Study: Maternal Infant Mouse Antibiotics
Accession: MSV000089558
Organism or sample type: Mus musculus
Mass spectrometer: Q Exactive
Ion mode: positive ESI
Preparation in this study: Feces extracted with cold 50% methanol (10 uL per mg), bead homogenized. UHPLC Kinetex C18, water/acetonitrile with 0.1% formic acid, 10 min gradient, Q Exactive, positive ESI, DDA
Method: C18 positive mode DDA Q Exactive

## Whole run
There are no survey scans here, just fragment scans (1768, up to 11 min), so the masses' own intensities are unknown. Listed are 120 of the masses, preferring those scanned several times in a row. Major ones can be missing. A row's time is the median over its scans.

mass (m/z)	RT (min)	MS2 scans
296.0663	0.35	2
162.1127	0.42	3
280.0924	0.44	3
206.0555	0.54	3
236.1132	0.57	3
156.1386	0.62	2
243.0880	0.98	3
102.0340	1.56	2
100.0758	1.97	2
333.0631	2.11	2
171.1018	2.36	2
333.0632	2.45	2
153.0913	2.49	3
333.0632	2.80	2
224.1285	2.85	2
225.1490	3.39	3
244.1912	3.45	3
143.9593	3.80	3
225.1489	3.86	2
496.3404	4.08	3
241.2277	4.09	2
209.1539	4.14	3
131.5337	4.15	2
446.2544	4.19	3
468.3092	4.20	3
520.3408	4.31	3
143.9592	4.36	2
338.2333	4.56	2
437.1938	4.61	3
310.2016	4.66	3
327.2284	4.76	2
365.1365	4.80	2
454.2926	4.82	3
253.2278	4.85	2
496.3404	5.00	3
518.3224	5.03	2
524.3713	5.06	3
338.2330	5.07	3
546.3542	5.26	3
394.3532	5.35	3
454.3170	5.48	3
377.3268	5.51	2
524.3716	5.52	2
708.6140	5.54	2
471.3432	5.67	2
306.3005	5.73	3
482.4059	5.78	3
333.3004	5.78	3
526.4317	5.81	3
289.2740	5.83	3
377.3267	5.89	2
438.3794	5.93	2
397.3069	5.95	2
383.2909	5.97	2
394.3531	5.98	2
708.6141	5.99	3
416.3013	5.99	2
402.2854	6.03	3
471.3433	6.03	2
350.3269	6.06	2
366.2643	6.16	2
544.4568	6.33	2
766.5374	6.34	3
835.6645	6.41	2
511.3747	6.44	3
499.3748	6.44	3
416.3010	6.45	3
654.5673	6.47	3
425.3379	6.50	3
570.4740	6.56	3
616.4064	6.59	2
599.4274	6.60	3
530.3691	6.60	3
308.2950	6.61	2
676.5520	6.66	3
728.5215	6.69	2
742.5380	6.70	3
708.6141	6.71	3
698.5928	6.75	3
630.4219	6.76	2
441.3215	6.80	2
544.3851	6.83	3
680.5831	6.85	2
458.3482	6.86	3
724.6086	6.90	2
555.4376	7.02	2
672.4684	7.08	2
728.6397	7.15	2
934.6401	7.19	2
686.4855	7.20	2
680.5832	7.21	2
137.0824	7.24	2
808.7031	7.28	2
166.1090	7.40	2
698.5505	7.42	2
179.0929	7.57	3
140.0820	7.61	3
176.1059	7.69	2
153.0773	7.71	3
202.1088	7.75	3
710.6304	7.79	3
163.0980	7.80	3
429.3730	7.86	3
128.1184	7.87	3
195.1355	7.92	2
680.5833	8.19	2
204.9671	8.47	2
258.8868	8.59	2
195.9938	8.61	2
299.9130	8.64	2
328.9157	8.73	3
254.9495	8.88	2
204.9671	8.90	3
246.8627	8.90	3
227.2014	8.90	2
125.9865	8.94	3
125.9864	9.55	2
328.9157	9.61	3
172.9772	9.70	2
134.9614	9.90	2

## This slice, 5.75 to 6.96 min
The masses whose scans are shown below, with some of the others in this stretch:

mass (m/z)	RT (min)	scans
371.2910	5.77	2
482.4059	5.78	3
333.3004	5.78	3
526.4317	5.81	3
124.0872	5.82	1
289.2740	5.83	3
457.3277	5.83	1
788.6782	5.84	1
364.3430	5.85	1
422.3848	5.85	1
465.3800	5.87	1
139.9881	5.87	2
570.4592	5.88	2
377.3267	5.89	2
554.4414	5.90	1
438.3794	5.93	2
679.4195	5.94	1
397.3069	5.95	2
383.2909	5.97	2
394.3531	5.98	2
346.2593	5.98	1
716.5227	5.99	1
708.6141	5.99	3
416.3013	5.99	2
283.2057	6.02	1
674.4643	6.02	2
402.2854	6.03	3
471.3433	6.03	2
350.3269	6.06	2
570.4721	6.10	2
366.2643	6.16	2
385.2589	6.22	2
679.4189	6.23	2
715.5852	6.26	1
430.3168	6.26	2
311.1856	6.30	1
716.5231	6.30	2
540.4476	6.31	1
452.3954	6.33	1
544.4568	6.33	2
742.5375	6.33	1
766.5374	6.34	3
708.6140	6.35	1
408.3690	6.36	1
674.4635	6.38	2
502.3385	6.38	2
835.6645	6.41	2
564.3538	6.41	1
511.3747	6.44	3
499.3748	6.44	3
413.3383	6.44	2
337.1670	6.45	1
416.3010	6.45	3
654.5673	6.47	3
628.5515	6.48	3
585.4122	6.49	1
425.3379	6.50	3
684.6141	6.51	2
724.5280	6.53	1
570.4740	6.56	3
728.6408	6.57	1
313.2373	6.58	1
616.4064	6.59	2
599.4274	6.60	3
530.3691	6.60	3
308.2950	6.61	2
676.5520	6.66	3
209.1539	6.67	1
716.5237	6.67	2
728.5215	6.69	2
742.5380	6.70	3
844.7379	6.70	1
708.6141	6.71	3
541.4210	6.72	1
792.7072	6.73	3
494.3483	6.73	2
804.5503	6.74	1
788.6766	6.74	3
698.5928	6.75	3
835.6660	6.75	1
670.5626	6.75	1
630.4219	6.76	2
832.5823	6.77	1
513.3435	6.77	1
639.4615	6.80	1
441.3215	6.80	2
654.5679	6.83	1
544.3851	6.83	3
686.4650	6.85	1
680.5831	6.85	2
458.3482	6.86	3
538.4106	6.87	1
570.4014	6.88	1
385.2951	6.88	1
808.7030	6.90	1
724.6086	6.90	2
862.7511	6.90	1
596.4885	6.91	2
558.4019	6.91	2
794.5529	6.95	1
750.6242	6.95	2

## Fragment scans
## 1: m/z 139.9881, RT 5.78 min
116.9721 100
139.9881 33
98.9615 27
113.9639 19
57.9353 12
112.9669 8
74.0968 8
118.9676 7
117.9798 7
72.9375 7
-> Likely inorganic or metal-containing ion. (p = 0.80)

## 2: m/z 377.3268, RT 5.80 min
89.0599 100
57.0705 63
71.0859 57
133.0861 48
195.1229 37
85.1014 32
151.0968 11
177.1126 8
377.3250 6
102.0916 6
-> Tentatively 2-[2-[2-(2-tridecoxyethoxy)ethoxy]ethoxy]ethanol, CCCCCCCCCCCCCOCCOCCOCCOCCO or a related isomer (C21H44O5, [M+H]+). (p = 0.57).
Peak assignments: 57.0705 C4H9+; 71.0859 C5H11+; 85.1014 C6H13+; 151.0968 C6H15O4+; 195.1229 C8H19O5+; 377.3250 C21H45O5+ precursor

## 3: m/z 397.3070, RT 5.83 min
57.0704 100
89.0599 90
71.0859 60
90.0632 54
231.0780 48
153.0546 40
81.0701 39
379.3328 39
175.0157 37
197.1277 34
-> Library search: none. No formula scored well. Small ions: 153.0546 C8H9O3+, 89.0599 C4H9O2+, 81.0701 C6H9+, 71.0859 C5H11+.

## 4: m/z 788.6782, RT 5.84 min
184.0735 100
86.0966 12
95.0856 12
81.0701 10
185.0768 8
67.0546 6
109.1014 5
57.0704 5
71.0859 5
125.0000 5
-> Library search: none. No formula scored well. Small ions: 95.0856 C7H11+, 86.0966 C5H12N+, 81.0701 C6H9+, 67.0546 C5H7+.

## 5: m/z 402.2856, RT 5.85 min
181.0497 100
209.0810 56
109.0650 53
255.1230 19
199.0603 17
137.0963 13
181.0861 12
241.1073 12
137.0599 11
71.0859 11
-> Ion C21H40NO6+, likely [M+NH4]+ of C21H36O6; structure open. A better scan would help confirm this. (p = 0.91).
Peak assignments: 71.0859 C5H11+; 109.0650 C7H9O+; 137.0599 C8H9O2+; 137.0963 C9H13O+; 181.0497 C9H9O4+; 181.0861 C10H13O3+; 199.0603 C9H11O5+; 209.0810 C11H13O4+
Possible structures for C21H36O6 [M+NH4]+ (probability): tributyl cyclohexane-1,2,4-tricarboxylate, CCCCOC(=O)C1CCC(C(=O)OCCCC)C(C(=O)OCCCC)C1, p=20%; tributyl cyclohexane-1,2,3-tricarboxylate, CCCCOC(=O)C1CCCC(C(=O)OCCCC)C1C(=O)OCCCC, p=12%; tributyl cyclohexane-1,3,5-tricarboxylate, CCCCOC(=O)C1CC(C(=O)OCCCC)CC(C(=O)OCCCC)C1, p=10%; tris(2-methylpropyl) cyclohexane-1,2,3-tricarboxylate, CC(C)COC(=O)C1CCCC(C(=O)OCC(C)C)C1C(=O)OCC(C)C, p=8%; tris(2-methylpropyl) cyclohexane-1,3,5-tricarboxylate, CC(C)COC(=O)C1CC(C(=O)OCC(C)C)CC(C(=O)OCC(C)C)C1, p=6%; something else, p=44%

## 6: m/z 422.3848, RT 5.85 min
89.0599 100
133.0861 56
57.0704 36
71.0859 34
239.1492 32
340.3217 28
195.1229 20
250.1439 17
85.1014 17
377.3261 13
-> The ion is C23H52NO5+. (p = 0.96).
Peak assignments: 57.0704 C4H9+; 71.0859 C5H11+; 85.1014 C6H13+; 195.1229 C8H19O5+; 340.3217 C21H42NO2+; 377.3261 C21H45O5+

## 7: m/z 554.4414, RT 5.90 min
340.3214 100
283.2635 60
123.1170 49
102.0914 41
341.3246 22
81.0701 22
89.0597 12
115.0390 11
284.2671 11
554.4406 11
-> The ion is C32H60NO6+. (p = 0.96). Class: Fatty Acyls.
Peak assignments: 81.0701 C6H9+; 102.0914 C5H12NO+; 115.0390 C5H7O3+; 123.1170 C9H15+; 283.2635 C18H35O2+; 340.3214 C21H42NO2+; 554.4406 C32H60NO6+ precursor

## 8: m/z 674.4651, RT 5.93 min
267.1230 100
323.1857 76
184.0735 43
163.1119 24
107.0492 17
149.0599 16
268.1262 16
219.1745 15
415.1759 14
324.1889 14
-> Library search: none. No formula scored well. Small ions: 163.1119 C11H15O+, 107.0492 C7H7O+.

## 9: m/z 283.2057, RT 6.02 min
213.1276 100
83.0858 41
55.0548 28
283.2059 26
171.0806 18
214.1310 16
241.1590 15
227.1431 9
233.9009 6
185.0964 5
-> The ion is C20H27O+. (p = 1.00).
Peak assignments: 55.0548 C4H7+; 83.0858 C6H11+; 171.0806 C12H11O+; 185.0964 C13H13O+; 213.1276 C15H17O+; 227.1431 C16H19O+; 241.1590 C17H21O+; 283.2059 C20H27O+ precursor
Possible structures for C20H26O [M+H]+ (probability): CC(C)=CCCc1c(C)ccc2cc(C(C)C)c(O)cc12, p=8%; 5,5,9-trimethyl-3-propan-2-yl-7,8-dihydro-6H-anthracen-2-ol, Cc1c2c(cc3cc(C(C)C)c(O)cc13)C(C)(C)CCC2, p=7%; something else, p=85%

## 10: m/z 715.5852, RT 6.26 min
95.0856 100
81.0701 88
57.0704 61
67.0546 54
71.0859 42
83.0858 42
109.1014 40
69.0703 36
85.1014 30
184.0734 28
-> Ion C43H80NaO6+, likely [M+Na]+ of C43H80O6; structure open. (p = 0.96).
Peak assignments: 57.0704 C4H9+; 67.0546 C5H7+; 69.0703 C5H9+; 71.0859 C5H11+; 81.0701 C6H9+; 83.0858 C6H11+; 85.1014 C6H13+; 95.0856 C7H11+; 109.1014 C8H13+

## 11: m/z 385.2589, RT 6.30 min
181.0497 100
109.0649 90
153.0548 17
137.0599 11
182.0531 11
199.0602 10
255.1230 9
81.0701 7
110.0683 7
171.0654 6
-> Ion C21H37O6+, likely [M+H]+ of C21H36O6; structure open. (p = 0.97).
Peak assignments: 81.0701 C6H9+; 109.0649 C7H9O+; 137.0599 C8H9O2+; 153.0548 C8H9O3+; 171.0654 C8H11O4+; 181.0497 C9H9O4+; 199.0602 C9H11O5+; 255.1230 C13H19O5+
Possible structures for C21H36O6 [M+H]+ (probability): tributyl cyclohexane-1,2,3-tricarboxylate, CCCCOC(=O)C1CCCC(C(=O)OCCCC)C1C(=O)OCCCC, p=22%; tributyl cyclohexane-1,2,4-tricarboxylate, CCCCOC(=O)C1CCC(C(=O)OCCCC)C(C(=O)OCCCC)C1, p=15%; tris(2-methylpropyl) cyclohexane-1,2,3-tricarboxylate, CC(C)COC(=O)C1CCCC(C(=O)OCC(C)C)C1C(=O)OCC(C)C, p=9%; tributyl cyclohexane-1,3,5-tricarboxylate, CCCCOC(=O)C1CC(C(=O)OCCCC)CC(C(=O)OCCCC)C1, p=6%; tris(2-methylpropyl) cyclohexane-1,2,4-tricarboxylate, CC(C)COC(=O)C1CCC(C(=O)OCC(C)C)C(C(=O)OCC(C)C)C1, p=6%; something else, p=42%

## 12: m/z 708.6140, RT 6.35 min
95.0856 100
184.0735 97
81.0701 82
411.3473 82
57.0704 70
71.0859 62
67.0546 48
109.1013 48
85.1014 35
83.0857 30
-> The ion is best explained as C43H82NO6+.
Peak assignments: 57.0704 C4H9+; 67.0546 C5H7+; 71.0859 C5H11+; 81.0701 C6H9+; 83.0857 C6H11+; 85.1014 C6H13+; 95.0856 C7H11+; 109.1013 C8H13+; 411.3473 C25H47O4+

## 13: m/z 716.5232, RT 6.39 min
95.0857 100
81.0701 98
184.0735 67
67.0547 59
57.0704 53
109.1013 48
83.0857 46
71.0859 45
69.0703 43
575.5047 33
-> The ion is C39H75NO8P+. (p = 1.00).
Peak assignments: 57.0704 C4H9+; 67.0547 C5H7+; 69.0703 C5H9+; 71.0859 C5H11+; 81.0701 C6H9+; 83.0857 C6H11+; 95.0857 C7H11+; 109.1013 C8H13+; 184.0735 C5H15NO4P+; 575.5047 C37H67O4+

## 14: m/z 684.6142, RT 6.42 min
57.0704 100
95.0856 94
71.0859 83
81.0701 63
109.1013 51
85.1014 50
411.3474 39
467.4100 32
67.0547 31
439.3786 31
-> [M+NH4]+ of TG 38:0, C41H78O6 (rule-based lipid annotation).
Peak assignments: 57.0704 C4H9+; 67.0547 C5H7+; 71.0859 C5H11+; 81.0701 C6H9+; 85.1014 C6H13+; 95.0856 C7H11+; 109.1013 C8H13+; 411.3474 C25H47O4+; 439.3786 C27H51O4+; 467.4100 C29H55O4+

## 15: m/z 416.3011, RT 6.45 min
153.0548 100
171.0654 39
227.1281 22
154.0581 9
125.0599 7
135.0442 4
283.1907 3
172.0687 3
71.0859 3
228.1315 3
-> The ion is C22H42NO6+. (p = 0.94).
Peak assignments: 125.0599 C7H9O2+; 153.0548 C8H9O3+; 171.0654 C8H11O4+; 227.1281 C12H19O4+

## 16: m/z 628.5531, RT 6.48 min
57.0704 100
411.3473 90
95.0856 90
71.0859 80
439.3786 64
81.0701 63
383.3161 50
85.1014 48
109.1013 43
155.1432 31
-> Lipid: TG 34:0 (C37H70O6, [M+NH4]+). Only the total of carbons and double bonds is known.
Peak assignments: 57.0704 C4H9+; 71.0859 C5H11+; 81.0701 C6H9+; 85.1014 C6H13+; 95.0856 C7H11+; 109.1013 C8H13+; 155.1432 C10H19O+; 383.3161 C23H43O4+; 411.3473 C25H47O4+; 439.3786 C27H51O4+

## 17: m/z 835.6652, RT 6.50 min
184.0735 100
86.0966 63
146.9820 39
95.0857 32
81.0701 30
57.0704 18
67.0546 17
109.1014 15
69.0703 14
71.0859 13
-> The ion is C47H93N2NaO6P+. Another ion of the same compound would help confirm this. (p = 0.95).
Peak assignments: 57.0704 C4H9+; 67.0546 C5H7+; 69.0703 C5H9+; 71.0859 C5H11+; 81.0701 C6H9+; 86.0966 C5H12N+; 95.0857 C7H11+; 109.1014 C8H13+; 146.9820 C2H5NaO4P+

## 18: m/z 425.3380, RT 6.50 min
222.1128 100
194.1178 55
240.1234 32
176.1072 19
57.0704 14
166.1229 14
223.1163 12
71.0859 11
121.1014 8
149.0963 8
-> Ion C24H45N2O4+, likely [M+NH4]+ of C24H41NO4; structure open. (p = 0.94).
Peak assignments: 57.0704 C4H9+; 71.0859 C5H11+; 121.1014 C9H13+; 149.0963 C10H13O+; 166.1229 C10H16NO+; 176.1072 C11H14NO+; 194.1178 C11H16NO2+; 222.1128 C12H16NO3+; 240.1234 C12H18NO4+

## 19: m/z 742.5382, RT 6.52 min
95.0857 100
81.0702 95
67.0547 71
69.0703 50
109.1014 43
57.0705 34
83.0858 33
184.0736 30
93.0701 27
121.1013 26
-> The ion is C41H77NO8P+. (p = 1.00). Class: Glycerophospholipids.
Peak assignments: 57.0705 C4H9+; 67.0547 C5H7+; 69.0703 C5H9+; 81.0702 C6H9+; 83.0858 C6H11+; 93.0701 C7H9+; 95.0857 C7H11+; 109.1014 C8H13+; 121.1013 C9H13+; 184.0736 C5H15NO4P+

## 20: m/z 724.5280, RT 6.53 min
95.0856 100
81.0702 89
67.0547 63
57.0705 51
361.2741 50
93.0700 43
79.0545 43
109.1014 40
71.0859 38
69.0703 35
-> The ion is C41H75NO7P+. (p = 1.00). Class: Glycerophospholipids.
Peak assignments: 57.0705 C4H9+; 67.0547 C5H7+; 69.0703 C5H9+; 71.0859 C5H11+; 79.0545 C6H7+; 81.0702 C6H9+; 93.0700 C7H9+; 95.0856 C7H11+; 109.1014 C8H13+; 361.2741 C23H37O3+

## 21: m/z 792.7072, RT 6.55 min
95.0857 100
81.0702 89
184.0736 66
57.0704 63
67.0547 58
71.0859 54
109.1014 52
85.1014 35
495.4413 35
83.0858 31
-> [M+NH4]+ of TG 46:2, C49H90O6 (rule-based lipid annotation).
Peak assignments: 57.0704 C4H9+; 67.0547 C5H7+; 71.0859 C5H11+; 81.0702 C6H9+; 83.0858 C6H11+; 85.1014 C6H13+; 95.0857 C7H11+; 109.1014 C8H13+; 495.4413 C31H59O4+

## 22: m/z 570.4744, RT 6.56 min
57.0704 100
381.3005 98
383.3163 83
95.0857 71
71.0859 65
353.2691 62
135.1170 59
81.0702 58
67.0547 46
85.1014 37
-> The ion is C33H64NO6+. (p = 0.91).
Peak assignments: 57.0704 C4H9+; 67.0547 C5H7+; 71.0859 C5H11+; 81.0702 C6H9+; 85.1014 C6H13+; 95.0857 C7H11+; 135.1170 C10H15+; 353.2691 C21H37O4+; 381.3005 C23H41O4+; 383.3163 C23H43O4+

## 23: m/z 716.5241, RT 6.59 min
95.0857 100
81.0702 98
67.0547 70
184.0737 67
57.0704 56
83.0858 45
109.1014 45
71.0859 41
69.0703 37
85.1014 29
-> The ion is C39H75NO8P+. (p = 1.00).
Peak assignments: 57.0704 C4H9+; 67.0547 C5H7+; 69.0703 C5H9+; 71.0859 C5H11+; 81.0702 C6H9+; 83.0858 C6H11+; 85.1014 C6H13+; 95.0857 C7H11+; 109.1014 C8H13+; 184.0737 C5H15NO4P+

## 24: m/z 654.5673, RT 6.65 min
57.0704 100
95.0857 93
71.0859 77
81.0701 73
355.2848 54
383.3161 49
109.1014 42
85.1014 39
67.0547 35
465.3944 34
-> Level 3: TG 36:1 | C39H72O6 | [M+NH4]+.
Peak assignments: 57.0704 C4H9+; 67.0547 C5H7+; 71.0859 C5H11+; 81.0701 C6H9+; 85.1014 C6H13+; 95.0857 C7H11+; 109.1014 C8H13+; 355.2848 C21H39O4+; 383.3161 C23H43O4+; 465.3944 C29H53O4+

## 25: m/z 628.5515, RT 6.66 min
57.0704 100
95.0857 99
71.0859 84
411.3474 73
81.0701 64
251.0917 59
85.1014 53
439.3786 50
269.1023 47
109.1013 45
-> Level 3: TG 34:0 | C37H70O6 | [M+NH4]+.
Peak assignments: 57.0704 C4H9+; 71.0859 C5H11+; 81.0701 C6H9+; 85.1014 C6H13+; 95.0857 C7H11+; 109.1013 C8H13+; 411.3474 C25H47O4+; 439.3786 C27H51O4+

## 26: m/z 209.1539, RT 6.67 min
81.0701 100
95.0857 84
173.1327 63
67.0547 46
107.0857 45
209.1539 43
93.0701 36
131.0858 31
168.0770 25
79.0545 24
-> The ion is C13H21O2+. (p = 1.00).
Peak assignments: 67.0547 C5H7+; 79.0545 C6H7+; 81.0701 C6H9+; 93.0701 C7H9+; 95.0857 C7H11+; 107.0857 C8H11+; 131.0858 C10H11+; 173.1327 C13H17+; 209.1539 C13H21O2+ precursor

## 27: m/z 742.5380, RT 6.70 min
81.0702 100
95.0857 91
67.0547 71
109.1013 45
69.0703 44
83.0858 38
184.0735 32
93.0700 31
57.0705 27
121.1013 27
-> The ion is C41H77NO8P+. (p = 1.00).
Peak assignments: 57.0705 C4H9+; 67.0547 C5H7+; 69.0703 C5H9+; 81.0702 C6H9+; 83.0858 C6H11+; 93.0700 C7H9+; 95.0857 C7H11+; 109.1013 C8H13+; 121.1013 C9H13+; 184.0735 C5H15NO4P+

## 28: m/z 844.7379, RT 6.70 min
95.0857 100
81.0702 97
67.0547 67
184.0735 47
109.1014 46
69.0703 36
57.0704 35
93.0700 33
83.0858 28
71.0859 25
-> Formula only (level 4): ion C53H98NO6+; adduct uncertain.
Peak assignments: 57.0704 C4H9+; 67.0547 C5H7+; 69.0703 C5H9+; 71.0859 C5H11+; 81.0702 C6H9+; 83.0858 C6H11+; 93.0700 C7H9+; 95.0857 C7H11+; 109.1014 C8H13+

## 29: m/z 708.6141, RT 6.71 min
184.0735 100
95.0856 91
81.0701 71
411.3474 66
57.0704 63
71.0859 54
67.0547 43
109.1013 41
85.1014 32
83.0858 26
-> Formula only (level 4): ion C43H82NO6+; adduct uncertain.
Peak assignments: 57.0704 C4H9+; 67.0547 C5H7+; 71.0859 C5H11+; 81.0701 C6H9+; 83.0858 C6H11+; 85.1014 C6H13+; 95.0856 C7H11+; 109.1013 C8H13+; 411.3474 C25H47O4+

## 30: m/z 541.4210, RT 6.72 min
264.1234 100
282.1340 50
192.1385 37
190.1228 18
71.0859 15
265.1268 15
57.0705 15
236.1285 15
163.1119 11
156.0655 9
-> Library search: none. Tentative formulas, best first: C30H57N2O6+ 0.16. Small ions: 163.1119 C11H15O+, 156.0655 C7H10NO3+, 71.0859 C5H11+.

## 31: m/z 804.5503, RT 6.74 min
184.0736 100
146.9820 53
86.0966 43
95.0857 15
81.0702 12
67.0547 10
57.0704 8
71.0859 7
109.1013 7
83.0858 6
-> Ion formula probably C44H80NNaO8P+. (p = 0.88). Class: Glycerophospholipids.
Peak assignments: 57.0704 C4H9+; 67.0547 C5H7+; 71.0859 C5H11+; 81.0702 C6H9+; 83.0858 C6H11+; 86.0966 C5H12N+; 95.0857 C7H11+; 109.1013 C8H13+; 146.9820 C2H5NaO4P+

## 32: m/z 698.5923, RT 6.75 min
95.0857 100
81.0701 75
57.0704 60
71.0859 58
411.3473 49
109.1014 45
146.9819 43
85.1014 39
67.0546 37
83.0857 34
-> Ion formula probably C41H80NO7+.
Peak assignments: 57.0704 C4H9+; 67.0546 C5H7+; 71.0859 C5H11+; 81.0701 C6H9+; 83.0857 C6H11+; 85.1014 C6H13+; 95.0857 C7H11+; 109.1014 C8H13+; 411.3473 C25H47O4+

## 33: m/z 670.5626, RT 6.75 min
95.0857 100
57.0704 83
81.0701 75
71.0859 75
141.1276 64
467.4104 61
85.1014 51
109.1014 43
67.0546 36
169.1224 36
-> Ion formula probably C39H76NO7+.
Peak assignments: 57.0704 C4H9+; 67.0546 C5H7+; 71.0859 C5H11+; 81.0701 C6H9+; 85.1014 C6H13+; 95.0857 C7H11+; 109.1014 C8H13+; 141.1276 C9H17O+; 169.1224 C10H17O2+; 467.4104 C29H55O4+

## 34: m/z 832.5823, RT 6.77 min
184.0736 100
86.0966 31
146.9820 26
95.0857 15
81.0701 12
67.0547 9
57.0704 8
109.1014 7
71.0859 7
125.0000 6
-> Ion formula probably C46H84NNaO8P+. (p = 0.75). Class: Glycerophospholipids.
Peak assignments: 57.0704 C4H9+; 67.0547 C5H7+; 71.0859 C5H11+; 81.0701 C6H9+; 86.0966 C5H12N+; 95.0857 C7H11+; 109.1014 C8H13+; 146.9820 C2H5NaO4P+

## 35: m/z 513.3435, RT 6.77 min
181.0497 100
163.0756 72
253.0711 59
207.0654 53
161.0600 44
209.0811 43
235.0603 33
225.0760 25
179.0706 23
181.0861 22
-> Ion C28H49O8+, likely [M+H]+ of C28H48O8; structure open. (p = 0.84).
Peak assignments: 161.0600 C10H9O2+; 163.0756 C10H11O2+; 179.0706 C10H11O3+; 181.0497 C9H9O4+; 181.0861 C10H13O3+; 207.0654 C11H11O4+; 209.0811 C11H13O4+; 225.0760 C11H13O5+; 235.0603 C12H11O5+; 253.0711 C12H13O6+

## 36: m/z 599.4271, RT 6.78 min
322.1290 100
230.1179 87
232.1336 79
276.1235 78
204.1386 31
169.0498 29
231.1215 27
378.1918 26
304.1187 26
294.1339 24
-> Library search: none. No formula scored well. Small ions: 169.0498 C8H9O4+.

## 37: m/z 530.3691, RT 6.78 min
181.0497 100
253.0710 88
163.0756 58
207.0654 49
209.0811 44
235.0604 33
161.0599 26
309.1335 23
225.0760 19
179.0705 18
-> Ion C28H52NO8+, likely [M+NH4]+ of C28H48O8; structure open. (p = 0.87).
Peak assignments: 161.0599 C10H9O2+; 163.0756 C10H11O2+; 179.0705 C10H11O3+; 181.0497 C9H9O4+; 207.0654 C11H11O4+; 209.0811 C11H13O4+; 225.0760 C11H13O5+; 235.0604 C12H11O5+; 253.0710 C12H13O6+

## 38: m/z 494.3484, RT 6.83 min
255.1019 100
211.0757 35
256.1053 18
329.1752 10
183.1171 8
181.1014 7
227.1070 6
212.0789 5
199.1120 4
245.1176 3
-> Ion C28H48NO6+, likely [M+NH4]+ of C28H44O6; structure open. (p = 0.93).
Peak assignments: 181.1014 C14H13+; 183.1171 C14H15+; 211.0757 C14H11O2+; 227.1070 C15H15O2+; 255.1019 C16H15O3+

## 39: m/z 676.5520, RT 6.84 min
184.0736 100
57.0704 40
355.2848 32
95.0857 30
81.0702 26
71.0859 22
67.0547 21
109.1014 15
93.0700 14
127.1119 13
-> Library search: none. No formula scored well. Small ions: 127.1119 C8H15O+, 109.1014 C8H13+, 95.0857 C7H11+, 93.0700 C7H9+, 81.0702 C6H9+, 71.0859 C5H11+, 67.0547 C5H7+.

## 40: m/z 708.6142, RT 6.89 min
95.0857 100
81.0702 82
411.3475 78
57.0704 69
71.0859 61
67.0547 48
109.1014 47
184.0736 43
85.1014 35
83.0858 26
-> Level 3: TG 40:2 | C43H78O6 | [M+NH4]+.
Peak assignments: 57.0704 C4H9+; 67.0547 C5H7+; 71.0859 C5H11+; 81.0702 C6H9+; 83.0858 C6H11+; 85.1014 C6H13+; 95.0857 C7H11+; 109.1014 C8H13+; 411.3475 C25H47O4+

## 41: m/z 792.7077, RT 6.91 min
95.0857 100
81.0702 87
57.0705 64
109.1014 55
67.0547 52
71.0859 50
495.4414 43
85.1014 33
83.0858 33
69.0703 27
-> [M+NH4]+ of TG 46:2, C49H90O6 (rule-based lipid annotation).
Peak assignments: 57.0705 C4H9+; 67.0547 C5H7+; 69.0703 C5H9+; 71.0859 C5H11+; 81.0702 C6H9+; 83.0858 C6H11+; 85.1014 C6H13+; 95.0857 C7H11+; 109.1014 C8H13+; 495.4414 C31H59O4+

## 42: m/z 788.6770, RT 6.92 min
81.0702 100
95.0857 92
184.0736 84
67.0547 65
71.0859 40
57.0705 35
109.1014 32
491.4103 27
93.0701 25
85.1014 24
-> Level 4: C49H90NO6+.
Peak assignments: 57.0705 C4H9+; 67.0547 C5H7+; 71.0859 C5H11+; 81.0702 C6H9+; 85.1014 C6H13+; 93.0701 C7H9+; 95.0857 C7H11+; 109.1014 C8H13+; 491.4103 C31H55O4+

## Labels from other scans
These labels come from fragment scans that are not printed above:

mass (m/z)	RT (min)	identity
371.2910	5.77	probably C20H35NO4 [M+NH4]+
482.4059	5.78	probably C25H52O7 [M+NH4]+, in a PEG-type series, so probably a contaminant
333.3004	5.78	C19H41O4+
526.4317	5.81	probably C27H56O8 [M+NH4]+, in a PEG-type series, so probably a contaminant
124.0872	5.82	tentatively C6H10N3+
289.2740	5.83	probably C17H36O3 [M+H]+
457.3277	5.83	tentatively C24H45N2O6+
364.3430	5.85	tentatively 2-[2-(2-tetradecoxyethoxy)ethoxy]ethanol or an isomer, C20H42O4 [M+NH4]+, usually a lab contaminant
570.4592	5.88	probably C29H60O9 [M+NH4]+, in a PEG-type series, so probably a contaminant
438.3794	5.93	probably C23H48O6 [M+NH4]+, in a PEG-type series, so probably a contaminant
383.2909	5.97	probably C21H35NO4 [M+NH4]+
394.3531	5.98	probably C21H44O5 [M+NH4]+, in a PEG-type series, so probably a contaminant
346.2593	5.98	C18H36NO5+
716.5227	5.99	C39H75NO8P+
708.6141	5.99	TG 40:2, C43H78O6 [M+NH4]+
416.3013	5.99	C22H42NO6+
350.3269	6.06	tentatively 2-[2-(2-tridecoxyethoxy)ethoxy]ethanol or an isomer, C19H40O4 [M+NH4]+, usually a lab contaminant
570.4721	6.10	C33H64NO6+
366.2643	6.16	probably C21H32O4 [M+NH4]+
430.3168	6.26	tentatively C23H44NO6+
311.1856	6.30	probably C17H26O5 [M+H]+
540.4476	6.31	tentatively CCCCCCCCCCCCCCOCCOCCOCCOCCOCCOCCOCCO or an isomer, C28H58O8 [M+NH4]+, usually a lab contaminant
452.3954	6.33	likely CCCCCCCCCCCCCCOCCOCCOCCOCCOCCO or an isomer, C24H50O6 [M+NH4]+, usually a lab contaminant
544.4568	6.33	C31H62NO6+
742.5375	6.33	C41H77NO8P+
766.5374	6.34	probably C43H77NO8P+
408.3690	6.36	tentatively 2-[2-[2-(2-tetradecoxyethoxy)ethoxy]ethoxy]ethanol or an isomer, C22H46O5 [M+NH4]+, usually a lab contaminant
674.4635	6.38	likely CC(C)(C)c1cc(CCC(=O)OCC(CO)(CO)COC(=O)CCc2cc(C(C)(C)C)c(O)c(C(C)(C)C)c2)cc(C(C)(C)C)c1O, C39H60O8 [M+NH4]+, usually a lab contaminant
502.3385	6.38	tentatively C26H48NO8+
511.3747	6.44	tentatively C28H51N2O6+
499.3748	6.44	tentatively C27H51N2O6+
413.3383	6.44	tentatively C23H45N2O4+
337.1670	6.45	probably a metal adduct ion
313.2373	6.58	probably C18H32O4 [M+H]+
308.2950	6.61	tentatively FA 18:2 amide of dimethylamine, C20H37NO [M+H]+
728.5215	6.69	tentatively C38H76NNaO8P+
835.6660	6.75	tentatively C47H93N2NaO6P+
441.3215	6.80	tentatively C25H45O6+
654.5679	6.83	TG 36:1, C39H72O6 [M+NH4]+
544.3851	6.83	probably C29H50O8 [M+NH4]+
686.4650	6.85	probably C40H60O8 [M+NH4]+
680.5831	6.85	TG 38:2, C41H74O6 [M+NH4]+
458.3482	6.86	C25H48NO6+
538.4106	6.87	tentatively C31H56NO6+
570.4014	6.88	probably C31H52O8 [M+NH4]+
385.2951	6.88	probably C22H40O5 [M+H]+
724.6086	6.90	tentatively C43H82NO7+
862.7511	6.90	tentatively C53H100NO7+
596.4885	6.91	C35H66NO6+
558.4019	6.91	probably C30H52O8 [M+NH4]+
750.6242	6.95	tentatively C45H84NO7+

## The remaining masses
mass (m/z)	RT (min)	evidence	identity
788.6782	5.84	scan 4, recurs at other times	no label (perhaps background, or a peak's tail)
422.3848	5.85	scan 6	C23H52NO5+
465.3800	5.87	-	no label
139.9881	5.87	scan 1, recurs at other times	probably an inorganic or metal-containing ion (perhaps background, or a peak's tail)
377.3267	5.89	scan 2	tentatively 2-[2-[2-(2-tridecoxyethoxy)ethoxy]ethoxy]ethanol or an isomer, C21H44O5 [M+H]+, usually a lab contaminant
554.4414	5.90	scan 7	C32H60NO6+
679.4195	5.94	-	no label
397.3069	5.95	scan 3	no label
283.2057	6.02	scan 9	C20H27O+
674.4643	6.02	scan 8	no label
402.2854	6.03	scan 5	probably C21H36O6 [M+NH4]+
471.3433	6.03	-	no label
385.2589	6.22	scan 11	probably C21H36O6 [M+H]+
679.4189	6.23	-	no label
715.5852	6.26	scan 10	probably C43H80O6 [M+Na]+
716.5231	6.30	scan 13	C39H75NO8P+
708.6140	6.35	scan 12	C43H82NO6+
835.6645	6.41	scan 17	probably C47H93N2NaO6P+
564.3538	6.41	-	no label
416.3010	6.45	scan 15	C22H42NO6+
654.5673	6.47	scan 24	TG 36:1, C39H72O6 [M+NH4]+
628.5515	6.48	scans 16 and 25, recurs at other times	TG 34:0, C37H70O6 [M+NH4]+ (perhaps background, or a peak's tail)
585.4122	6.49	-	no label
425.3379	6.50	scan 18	probably C24H41NO4 [M+NH4]+
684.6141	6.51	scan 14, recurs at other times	TG 38:0, C41H78O6 [M+NH4]+ (perhaps background, or a peak's tail)
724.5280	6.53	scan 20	C41H75NO7P+
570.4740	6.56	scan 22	C33H64NO6+
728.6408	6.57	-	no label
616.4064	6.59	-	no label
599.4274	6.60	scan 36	no label
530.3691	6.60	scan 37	probably C28H48O8 [M+NH4]+
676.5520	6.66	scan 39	no label
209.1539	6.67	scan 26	C13H21O2+
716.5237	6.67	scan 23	C39H75NO8P+
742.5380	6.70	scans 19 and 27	C41H77NO8P+
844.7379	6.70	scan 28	C53H98NO6+
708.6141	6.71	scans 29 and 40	TG 40:2, C43H78O6 [M+NH4]+
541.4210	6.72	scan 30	no label
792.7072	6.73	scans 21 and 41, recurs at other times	TG 46:2, C49H90O6 [M+NH4]+ (perhaps background, or a peak's tail)
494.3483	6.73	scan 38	probably C28H44O6 [M+NH4]+
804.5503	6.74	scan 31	tentatively C44H80NNaO8P+
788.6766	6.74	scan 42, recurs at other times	C49H90NO6+ (perhaps background, or a peak's tail)
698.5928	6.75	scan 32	tentatively C41H80NO7+
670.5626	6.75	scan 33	tentatively C39H76NO7+
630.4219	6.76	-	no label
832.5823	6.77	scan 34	tentatively C46H84NNaO8P+
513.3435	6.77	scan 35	probably C28H48O8 [M+H]+
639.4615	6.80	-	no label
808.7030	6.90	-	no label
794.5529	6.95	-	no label